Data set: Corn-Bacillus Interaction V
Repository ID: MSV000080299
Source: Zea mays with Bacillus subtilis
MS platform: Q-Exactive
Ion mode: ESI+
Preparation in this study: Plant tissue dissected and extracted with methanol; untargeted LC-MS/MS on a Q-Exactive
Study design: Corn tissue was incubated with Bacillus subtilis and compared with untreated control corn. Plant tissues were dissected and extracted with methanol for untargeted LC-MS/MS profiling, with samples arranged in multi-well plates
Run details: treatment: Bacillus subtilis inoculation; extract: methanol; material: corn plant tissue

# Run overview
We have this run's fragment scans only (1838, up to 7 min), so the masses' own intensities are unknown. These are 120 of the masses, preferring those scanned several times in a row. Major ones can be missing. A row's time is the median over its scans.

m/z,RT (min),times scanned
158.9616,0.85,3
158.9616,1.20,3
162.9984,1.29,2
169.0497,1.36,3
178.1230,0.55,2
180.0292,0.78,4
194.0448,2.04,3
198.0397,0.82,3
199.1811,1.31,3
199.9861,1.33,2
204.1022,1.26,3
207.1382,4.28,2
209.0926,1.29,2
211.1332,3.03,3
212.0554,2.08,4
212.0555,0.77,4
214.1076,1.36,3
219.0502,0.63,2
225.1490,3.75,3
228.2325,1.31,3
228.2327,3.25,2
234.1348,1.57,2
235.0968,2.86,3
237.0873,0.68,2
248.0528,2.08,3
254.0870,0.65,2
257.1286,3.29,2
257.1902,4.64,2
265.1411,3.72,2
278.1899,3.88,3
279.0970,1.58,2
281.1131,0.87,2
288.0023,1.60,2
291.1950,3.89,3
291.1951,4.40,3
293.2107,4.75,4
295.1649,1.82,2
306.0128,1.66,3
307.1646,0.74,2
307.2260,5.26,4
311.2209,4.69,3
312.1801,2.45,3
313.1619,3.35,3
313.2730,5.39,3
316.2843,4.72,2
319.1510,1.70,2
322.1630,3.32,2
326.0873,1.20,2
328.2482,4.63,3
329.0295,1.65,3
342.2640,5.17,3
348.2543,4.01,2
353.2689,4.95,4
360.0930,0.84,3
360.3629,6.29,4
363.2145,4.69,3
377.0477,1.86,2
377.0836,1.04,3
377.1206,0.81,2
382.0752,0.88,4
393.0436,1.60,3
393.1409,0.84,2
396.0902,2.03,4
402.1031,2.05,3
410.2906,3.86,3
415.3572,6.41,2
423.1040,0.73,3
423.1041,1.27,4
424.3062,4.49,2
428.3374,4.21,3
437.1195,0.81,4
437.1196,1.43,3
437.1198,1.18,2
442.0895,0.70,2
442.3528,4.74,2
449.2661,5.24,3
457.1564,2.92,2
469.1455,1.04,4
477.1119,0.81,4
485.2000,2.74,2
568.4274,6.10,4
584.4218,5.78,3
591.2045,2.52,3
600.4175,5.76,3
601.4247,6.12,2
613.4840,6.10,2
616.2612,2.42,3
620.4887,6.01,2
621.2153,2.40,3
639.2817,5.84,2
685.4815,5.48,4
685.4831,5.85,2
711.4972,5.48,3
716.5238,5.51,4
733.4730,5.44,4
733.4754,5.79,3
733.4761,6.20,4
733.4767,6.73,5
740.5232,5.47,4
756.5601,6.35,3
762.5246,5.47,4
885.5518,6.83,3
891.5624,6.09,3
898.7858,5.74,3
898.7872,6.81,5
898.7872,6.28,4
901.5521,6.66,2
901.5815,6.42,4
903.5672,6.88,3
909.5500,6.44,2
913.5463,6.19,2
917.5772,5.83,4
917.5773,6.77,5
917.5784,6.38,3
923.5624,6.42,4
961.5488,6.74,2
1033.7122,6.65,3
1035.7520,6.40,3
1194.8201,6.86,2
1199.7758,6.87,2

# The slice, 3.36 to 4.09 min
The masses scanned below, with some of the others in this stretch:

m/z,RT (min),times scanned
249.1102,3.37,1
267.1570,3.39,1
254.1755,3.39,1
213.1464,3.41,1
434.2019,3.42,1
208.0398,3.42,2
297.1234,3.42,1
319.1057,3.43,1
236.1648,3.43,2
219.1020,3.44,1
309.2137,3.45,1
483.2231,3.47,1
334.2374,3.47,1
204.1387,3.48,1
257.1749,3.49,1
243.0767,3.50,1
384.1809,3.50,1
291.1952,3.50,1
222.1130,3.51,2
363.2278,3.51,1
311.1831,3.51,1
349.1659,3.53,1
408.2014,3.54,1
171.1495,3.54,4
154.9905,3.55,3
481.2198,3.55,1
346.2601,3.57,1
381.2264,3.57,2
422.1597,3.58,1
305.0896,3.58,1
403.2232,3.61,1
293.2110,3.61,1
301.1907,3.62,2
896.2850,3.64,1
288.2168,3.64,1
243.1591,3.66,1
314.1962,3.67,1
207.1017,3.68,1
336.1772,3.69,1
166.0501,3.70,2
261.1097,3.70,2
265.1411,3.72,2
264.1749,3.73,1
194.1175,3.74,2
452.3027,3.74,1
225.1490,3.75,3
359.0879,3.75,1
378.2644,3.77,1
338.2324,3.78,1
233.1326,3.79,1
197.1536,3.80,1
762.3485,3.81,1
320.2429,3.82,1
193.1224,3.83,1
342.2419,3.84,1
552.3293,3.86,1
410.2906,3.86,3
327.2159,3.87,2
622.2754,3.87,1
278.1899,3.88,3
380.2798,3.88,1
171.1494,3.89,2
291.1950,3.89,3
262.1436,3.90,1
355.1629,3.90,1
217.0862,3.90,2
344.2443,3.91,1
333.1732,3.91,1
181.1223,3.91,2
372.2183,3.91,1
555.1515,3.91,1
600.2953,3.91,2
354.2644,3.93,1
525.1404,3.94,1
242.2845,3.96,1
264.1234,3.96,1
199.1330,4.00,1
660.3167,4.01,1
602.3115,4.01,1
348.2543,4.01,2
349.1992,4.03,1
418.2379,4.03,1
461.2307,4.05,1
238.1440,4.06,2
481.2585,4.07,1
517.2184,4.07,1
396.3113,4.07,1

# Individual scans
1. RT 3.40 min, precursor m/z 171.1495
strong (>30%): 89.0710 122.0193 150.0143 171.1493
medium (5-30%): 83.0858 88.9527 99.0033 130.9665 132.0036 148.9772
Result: Ion formula probably C9H19N2O+. The call may need more than this one scan. Some main peaks are unassigned, so the spectrum may be mixed.

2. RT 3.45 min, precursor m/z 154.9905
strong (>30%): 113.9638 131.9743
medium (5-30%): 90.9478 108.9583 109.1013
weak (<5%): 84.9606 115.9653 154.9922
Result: Reads as inorganic or metal-containing ion.

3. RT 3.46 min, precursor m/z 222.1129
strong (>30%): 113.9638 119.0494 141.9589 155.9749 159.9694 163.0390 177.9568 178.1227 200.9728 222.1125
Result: The ion is C12H16NO3+. A better scan would help confirm this. Some main peaks are unassigned, so the spectrum may be mixed.

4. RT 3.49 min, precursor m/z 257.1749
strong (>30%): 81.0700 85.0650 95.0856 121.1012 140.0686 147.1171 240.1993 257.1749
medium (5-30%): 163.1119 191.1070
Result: The ion is C14H25O4+.
Assigned peaks:
- 81.0700: C6H9+
- 85.0650: C5H9O+
- 95.0856: C7H11+
- 121.1012: C9H13+
- 147.1171: C11H15+
- 163.1119: C11H15O+
- 191.1070: C12H15O2+
- 257.1749: C14H25O4+ precursor

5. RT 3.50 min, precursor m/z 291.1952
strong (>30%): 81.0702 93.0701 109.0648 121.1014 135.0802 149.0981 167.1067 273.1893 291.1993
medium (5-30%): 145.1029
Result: The ion is C18H27O3+.

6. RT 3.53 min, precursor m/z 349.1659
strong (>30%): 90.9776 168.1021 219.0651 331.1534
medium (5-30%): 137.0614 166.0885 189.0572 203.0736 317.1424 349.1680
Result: No formula scored well. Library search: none.

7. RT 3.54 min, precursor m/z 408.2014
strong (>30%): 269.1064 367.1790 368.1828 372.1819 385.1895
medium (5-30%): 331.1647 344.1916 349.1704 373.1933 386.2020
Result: No formula scored well. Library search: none.

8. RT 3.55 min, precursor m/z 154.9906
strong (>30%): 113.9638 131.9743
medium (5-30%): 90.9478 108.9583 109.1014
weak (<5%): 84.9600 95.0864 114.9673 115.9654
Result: Probably not a sample metabolite as such: iron adduct ion, FeC4H7N2O+.

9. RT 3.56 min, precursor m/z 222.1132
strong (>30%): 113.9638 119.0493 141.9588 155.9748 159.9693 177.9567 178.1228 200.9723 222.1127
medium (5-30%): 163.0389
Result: Ion formula probably C12H16NO3+. A better scan would help confirm this. Some main peaks are unassigned, so the spectrum may be mixed.

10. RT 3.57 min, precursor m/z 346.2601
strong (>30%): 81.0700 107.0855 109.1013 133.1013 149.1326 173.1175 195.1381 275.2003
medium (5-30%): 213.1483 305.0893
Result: Ion C18H36NO5+, likely [M+NH4]+ of C18H32O5; structure open. Likely class: Fatty Acyls.
Assigned peaks:
- 81.0700: C6H9+
- 107.0855: C8H11+
- 109.1013: C8H13+
- 133.1013: C10H13+
- 149.1326: C11H17+
- 173.1175: C9H17O3+
- 213.1483: C12H21O3+
- 275.2003: C18H27O2+

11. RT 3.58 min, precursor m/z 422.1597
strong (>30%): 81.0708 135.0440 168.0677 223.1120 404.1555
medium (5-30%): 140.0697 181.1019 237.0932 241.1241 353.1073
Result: No formula scored well. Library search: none.

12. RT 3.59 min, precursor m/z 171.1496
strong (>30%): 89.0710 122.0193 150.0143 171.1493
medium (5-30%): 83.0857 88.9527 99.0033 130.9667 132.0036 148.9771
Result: Ion formula probably C9H19N2O+. The call may need more than this one scan. Some main peaks are unassigned, so the spectrum may be mixed.

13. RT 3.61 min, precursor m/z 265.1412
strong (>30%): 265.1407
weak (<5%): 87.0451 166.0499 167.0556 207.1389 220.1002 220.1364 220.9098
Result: Ion formula probably C13H22NaO4+. This ion alone may not settle the call.

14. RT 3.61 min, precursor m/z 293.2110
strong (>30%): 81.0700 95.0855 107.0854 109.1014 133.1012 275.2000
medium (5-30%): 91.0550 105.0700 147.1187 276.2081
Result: The ion is C18H29O3+. Likely class: Fatty Acyls.
Assigned peaks:
- 81.0700: C6H9+
- 91.0550: C7H7+
- 95.0855: C7H11+
- 105.0700: C8H9+
- 107.0854: C8H11+
- 109.1014: C8H13+
- 133.1012: C10H13+
- 275.2000: C18H27O2+
- 276.2081: C18H28O2+•

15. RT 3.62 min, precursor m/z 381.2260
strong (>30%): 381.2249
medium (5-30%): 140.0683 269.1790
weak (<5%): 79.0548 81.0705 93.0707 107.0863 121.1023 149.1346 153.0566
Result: Small ions: 107.0863 C8H11+, 93.0707 C7H9+, 81.0705 C6H9+, 79.0548 C6H7+. No formula scored well. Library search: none.

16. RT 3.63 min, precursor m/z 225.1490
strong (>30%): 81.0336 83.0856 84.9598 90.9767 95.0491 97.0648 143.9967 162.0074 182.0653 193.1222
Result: Ion C13H21O3+, likely [M+H]+ of C13H20O3; structure open.
Structure candidates for C13H20O3 [M+H]+, most likely first:
- methyl 8-(furan-2-yl)octanoate, COC(=O)CCCCCCCc1ccco1 38%
- other 62%
Assigned peaks:
- 81.0336: C5H5O+
- 83.0856: C6H11+
- 95.0491: C6H7O+
- 97.0648: C6H9O+
- 193.1222: C12H17O2+

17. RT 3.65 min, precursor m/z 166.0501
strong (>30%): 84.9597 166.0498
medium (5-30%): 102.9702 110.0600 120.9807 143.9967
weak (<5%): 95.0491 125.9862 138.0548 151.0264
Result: Probably not a sample metabolite as such: calcium adduct ion, CaC2H12N3O3+.

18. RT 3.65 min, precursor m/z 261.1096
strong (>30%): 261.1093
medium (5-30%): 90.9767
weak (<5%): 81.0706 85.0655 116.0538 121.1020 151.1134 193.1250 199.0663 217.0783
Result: Ion formula probably C13H18NaO4+. This ion alone may not settle the call.

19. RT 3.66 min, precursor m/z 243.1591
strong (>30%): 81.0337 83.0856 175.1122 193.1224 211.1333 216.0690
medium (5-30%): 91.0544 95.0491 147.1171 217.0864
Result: Ion C13H23O4+, likely [M+H]+ of C13H22O4; structure open.
Assigned peaks:
- 81.0337: C5H5O+
- 83.0856: C6H11+
- 91.0544: C7H7+
- 95.0491: C6H7O+
- 147.1171: C11H15+
- 175.1122: C12H15O+
- 193.1224: C12H17O2+
- 211.1333: C12H19O3+

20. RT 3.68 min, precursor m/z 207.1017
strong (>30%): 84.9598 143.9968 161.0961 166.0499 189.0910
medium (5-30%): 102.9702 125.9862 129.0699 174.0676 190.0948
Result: Ion formula probably C12H15O3+. Some main peaks are unassigned, so the spectrum may be mixed.

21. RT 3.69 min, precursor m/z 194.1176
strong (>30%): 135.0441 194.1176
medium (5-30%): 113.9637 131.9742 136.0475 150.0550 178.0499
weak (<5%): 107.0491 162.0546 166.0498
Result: Ion C11H16NO2+, likely [M+H]+ of C11H15NO2; structure open.
Assigned peaks:
- 107.0491: C7H7O+
- 135.0441: C8H7O2+
- 150.0550: C8H8NO2+
- 194.1176: C11H16NO2+ precursor

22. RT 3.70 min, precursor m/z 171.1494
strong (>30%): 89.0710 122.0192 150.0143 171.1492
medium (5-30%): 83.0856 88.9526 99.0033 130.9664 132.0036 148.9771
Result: Ion formula probably C9H19N2O+. The call may need more than this one scan. Some main peaks are unassigned, so the spectrum may be mixed.

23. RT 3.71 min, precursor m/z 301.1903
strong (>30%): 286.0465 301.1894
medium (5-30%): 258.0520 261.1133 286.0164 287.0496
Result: Ion formula probably C18H25N2O2+. A better scan would help confirm this.

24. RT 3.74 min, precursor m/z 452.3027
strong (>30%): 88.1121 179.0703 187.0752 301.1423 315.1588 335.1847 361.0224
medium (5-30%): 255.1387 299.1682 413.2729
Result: Small ions: 88.1121 C5H14N+. No formula scored well. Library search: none.

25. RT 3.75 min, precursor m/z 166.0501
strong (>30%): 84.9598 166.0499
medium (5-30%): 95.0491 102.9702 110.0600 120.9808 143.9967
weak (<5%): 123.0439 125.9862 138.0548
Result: Probably not a sample metabolite as such: calcium adduct ion, CaC2H12N3O3+.

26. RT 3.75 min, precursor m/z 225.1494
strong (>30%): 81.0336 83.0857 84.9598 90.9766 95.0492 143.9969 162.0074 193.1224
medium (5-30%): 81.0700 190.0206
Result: Ion C13H21O3+, likely [M+H]+ of C13H20O3; structure open.

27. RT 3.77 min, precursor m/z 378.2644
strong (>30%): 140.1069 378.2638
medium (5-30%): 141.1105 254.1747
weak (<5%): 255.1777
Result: The ion is C22H36NO4+.
Assigned peaks:
- 140.1069: C8H14NO+
- 254.1747: C14H24NO3+
- 378.2638: C22H36NO4+ precursor

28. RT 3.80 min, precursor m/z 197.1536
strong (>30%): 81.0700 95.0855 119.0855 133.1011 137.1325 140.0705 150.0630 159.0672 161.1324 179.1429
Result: The ion is C12H21O2+.
Assigned peaks:
- 81.0700: C6H9+
- 95.0855: C7H11+
- 119.0855: C9H11+
- 133.1011: C10H13+
- 137.1325: C10H17+
- 161.1324: C12H17+
- 179.1429: C12H19O+

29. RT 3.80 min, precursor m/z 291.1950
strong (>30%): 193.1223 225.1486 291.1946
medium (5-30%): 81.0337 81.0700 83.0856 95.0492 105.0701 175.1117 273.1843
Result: The ion is C18H27O3+.
Assigned peaks:
- 81.0337: C5H5O+
- 81.0700: C6H9+
- 83.0856: C6H11+
- 95.0492: C6H7O+
- 105.0701: C8H9+
- 175.1117: C12H15O+
- 193.1223: C12H17O2+
- 225.1486: C13H21O3+
- 273.1843: C18H25O2+
- 291.1946: C18H27O3+ precursor

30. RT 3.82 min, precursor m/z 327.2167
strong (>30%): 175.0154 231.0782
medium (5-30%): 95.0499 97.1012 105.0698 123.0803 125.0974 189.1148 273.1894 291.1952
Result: Ion C18H31O5+, likely [M+H]+ of C18H30O5; structure open.

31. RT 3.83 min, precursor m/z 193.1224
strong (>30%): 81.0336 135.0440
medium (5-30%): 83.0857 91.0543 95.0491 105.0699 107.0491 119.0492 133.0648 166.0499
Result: The ion is C12H17O2+. Possibly formed in the source.
Assigned peaks:
- 81.0336: C5H5O+
- 83.0857: C6H11+
- 91.0543: C7H7+
- 95.0491: C6H7O+
- 105.0699: C8H9+
- 107.0491: C7H7O+
- 119.0492: C8H7O+
- 133.0648: C9H9O+
- 135.0440: C8H7O2+

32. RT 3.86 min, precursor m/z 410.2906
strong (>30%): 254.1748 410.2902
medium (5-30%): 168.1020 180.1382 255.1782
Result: Ion formula probably C23H40NO5+. A better scan would help confirm this.
Assigned peaks:
- 168.1020: C9H14NO2+
- 180.1382: C11H18NO+
- 254.1748: C14H24NO3+
- 410.2902: C23H40NO5+ precursor

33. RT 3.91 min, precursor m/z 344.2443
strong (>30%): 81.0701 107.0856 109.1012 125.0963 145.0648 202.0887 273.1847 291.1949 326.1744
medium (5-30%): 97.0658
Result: The ion is C18H34NO5+.
Assigned peaks:
- 81.0701: C6H9+
- 97.0658: C6H9O+
- 107.0856: C8H11+
- 109.1012: C8H13+
- 125.0963: C8H13O+
- 145.0648: C10H9O+
- 273.1847: C18H25O2+
- 291.1949: C18H27O3+

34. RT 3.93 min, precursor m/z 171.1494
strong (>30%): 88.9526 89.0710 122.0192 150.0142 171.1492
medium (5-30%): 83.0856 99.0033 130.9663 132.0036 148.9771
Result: Ion formula probably C9H19N2O+. The call may need more than this one scan. Some main peaks are unassigned, so the spectrum may be mixed.

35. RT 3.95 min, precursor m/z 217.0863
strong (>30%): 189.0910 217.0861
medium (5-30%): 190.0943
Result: Ion formula probably C13H13O3+.
Assigned peaks:
- 189.0910: C12H13O2+
- 217.0861: C13H13O3+ precursor

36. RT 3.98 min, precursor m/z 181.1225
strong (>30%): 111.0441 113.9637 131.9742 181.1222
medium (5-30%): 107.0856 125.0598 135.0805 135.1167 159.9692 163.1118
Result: Ion C11H17O2+, likely [M+H]+ of C11H16O2; structure open.
Assigned peaks:
- 107.0856: C8H11+
- 111.0441: C6H7O2+
- 125.0598: C7H9O2+
- 135.0805: C9H11O+
- 135.1167: C10H15+
- 163.1118: C11H15O+
- 181.1222: C11H17O2+ precursor

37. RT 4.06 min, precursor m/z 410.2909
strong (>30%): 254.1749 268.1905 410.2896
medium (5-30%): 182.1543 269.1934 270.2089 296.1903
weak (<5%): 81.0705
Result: Ion formula probably C23H40NO5+. A better scan would help confirm this.
Assigned peaks:
- 182.1543: C11H20NO+
- 254.1749: C14H24NO3+
- 268.1905: C15H26NO3+
- 410.2896: C23H40NO5+ precursor

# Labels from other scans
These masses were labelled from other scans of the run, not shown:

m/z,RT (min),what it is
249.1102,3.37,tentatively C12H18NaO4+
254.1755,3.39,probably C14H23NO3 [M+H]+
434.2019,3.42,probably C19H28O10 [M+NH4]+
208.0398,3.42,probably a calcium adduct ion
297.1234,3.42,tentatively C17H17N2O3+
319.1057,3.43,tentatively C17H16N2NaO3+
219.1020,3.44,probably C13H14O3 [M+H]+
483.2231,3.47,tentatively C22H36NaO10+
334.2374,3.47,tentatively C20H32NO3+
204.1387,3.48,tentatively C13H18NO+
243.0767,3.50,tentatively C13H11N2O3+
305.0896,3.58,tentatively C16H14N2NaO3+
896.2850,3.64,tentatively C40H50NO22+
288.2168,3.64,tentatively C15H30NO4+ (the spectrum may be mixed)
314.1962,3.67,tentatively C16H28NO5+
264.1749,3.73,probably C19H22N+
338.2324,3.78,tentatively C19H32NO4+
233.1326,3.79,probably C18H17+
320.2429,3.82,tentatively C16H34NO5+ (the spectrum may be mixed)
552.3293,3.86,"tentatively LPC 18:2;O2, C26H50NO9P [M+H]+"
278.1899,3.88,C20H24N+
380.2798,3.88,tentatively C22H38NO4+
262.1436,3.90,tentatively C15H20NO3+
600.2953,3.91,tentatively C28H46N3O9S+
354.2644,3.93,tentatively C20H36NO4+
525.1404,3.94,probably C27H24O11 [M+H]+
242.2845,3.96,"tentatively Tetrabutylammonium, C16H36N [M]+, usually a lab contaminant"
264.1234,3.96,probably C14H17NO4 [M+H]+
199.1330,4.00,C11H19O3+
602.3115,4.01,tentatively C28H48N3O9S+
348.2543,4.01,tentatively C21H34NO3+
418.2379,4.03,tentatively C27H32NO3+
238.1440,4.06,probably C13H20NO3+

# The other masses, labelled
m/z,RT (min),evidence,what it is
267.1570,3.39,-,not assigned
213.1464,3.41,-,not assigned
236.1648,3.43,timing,probably [M+H-H2O]+ of the molecule that gives 254.1755 (C14H23NO3)
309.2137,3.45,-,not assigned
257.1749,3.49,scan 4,C14H25O4+
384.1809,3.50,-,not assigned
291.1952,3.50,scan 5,probably C18H27O3+
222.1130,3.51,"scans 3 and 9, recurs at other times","probably C12H16NO3+ (the spectrum may be mixed) (perhaps background, or a peak's tail)"
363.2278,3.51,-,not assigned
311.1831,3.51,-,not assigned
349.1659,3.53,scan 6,not assigned
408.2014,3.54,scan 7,not assigned
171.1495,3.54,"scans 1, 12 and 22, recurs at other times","tentatively C9H19N2O+ (the spectrum may be mixed) (perhaps background, or a peak's tail)"
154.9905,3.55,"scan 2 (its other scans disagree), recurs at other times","probably an inorganic or metal-containing ion (perhaps background, or a peak's tail)"
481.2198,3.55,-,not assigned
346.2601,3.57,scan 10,probably C18H32O5 [M+NH4]+
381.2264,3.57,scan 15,not assigned
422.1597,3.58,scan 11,not assigned
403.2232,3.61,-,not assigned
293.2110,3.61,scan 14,C18H29O3+
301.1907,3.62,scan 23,tentatively C18H25N2O2+
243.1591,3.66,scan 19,probably C13H22O4 [M+H]+
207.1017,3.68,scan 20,tentatively C12H15O3+ (the spectrum may be mixed)
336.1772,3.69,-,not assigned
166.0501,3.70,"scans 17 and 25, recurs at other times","probably a calcium adduct ion (perhaps background, or a peak's tail)"
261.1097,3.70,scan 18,tentatively C13H18NaO4+
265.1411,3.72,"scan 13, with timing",probably [M+Na]+ of the molecule that gives 243.1591 (C13H22O4)
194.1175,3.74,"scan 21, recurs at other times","probably C11H15NO2 [M+H]+ (perhaps background, or a peak's tail)"
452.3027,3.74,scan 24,not assigned
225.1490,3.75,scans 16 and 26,probably C13H20O3 [M+H]+
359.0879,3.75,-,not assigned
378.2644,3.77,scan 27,C22H36NO4+
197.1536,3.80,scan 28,C12H21O2+
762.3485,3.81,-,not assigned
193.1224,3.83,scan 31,C12H17O2+
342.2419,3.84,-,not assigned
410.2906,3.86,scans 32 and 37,tentatively C23H40NO5+
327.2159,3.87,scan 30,probably C18H30O5 [M+H]+
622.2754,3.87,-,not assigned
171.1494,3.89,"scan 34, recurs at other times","tentatively C9H19N2O+ (the spectrum may be mixed) (perhaps background, or a peak's tail)"
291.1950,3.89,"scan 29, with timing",probably [M+H-2H2O]+ of the molecule that gives 327.2159 (C18H30O5)
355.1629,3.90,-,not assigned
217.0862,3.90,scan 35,tentatively C13H13O3+
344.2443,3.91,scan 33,C18H34NO5+
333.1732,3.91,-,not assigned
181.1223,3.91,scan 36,probably C11H16O2 [M+H]+
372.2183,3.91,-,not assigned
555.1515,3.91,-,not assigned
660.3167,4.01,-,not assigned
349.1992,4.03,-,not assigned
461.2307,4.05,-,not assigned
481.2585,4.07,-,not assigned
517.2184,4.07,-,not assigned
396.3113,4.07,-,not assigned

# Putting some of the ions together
- At 3.39 min, 2 masses probably come from one molecule, C14H23NO3: 254.1755 [M+H]+ and 236.1648 [M+H-H2O]+.
- At 3.66 min, 2 masses probably come from one molecule, C13H22O4: 243.1591 [M+H]+ and 265.1411 [M+Na]+.
- At 3.87 min, 2 masses probably come from one molecule, C18H30O5: 327.2159 [M+H]+ and 291.1950 [M+H-2H2O]+.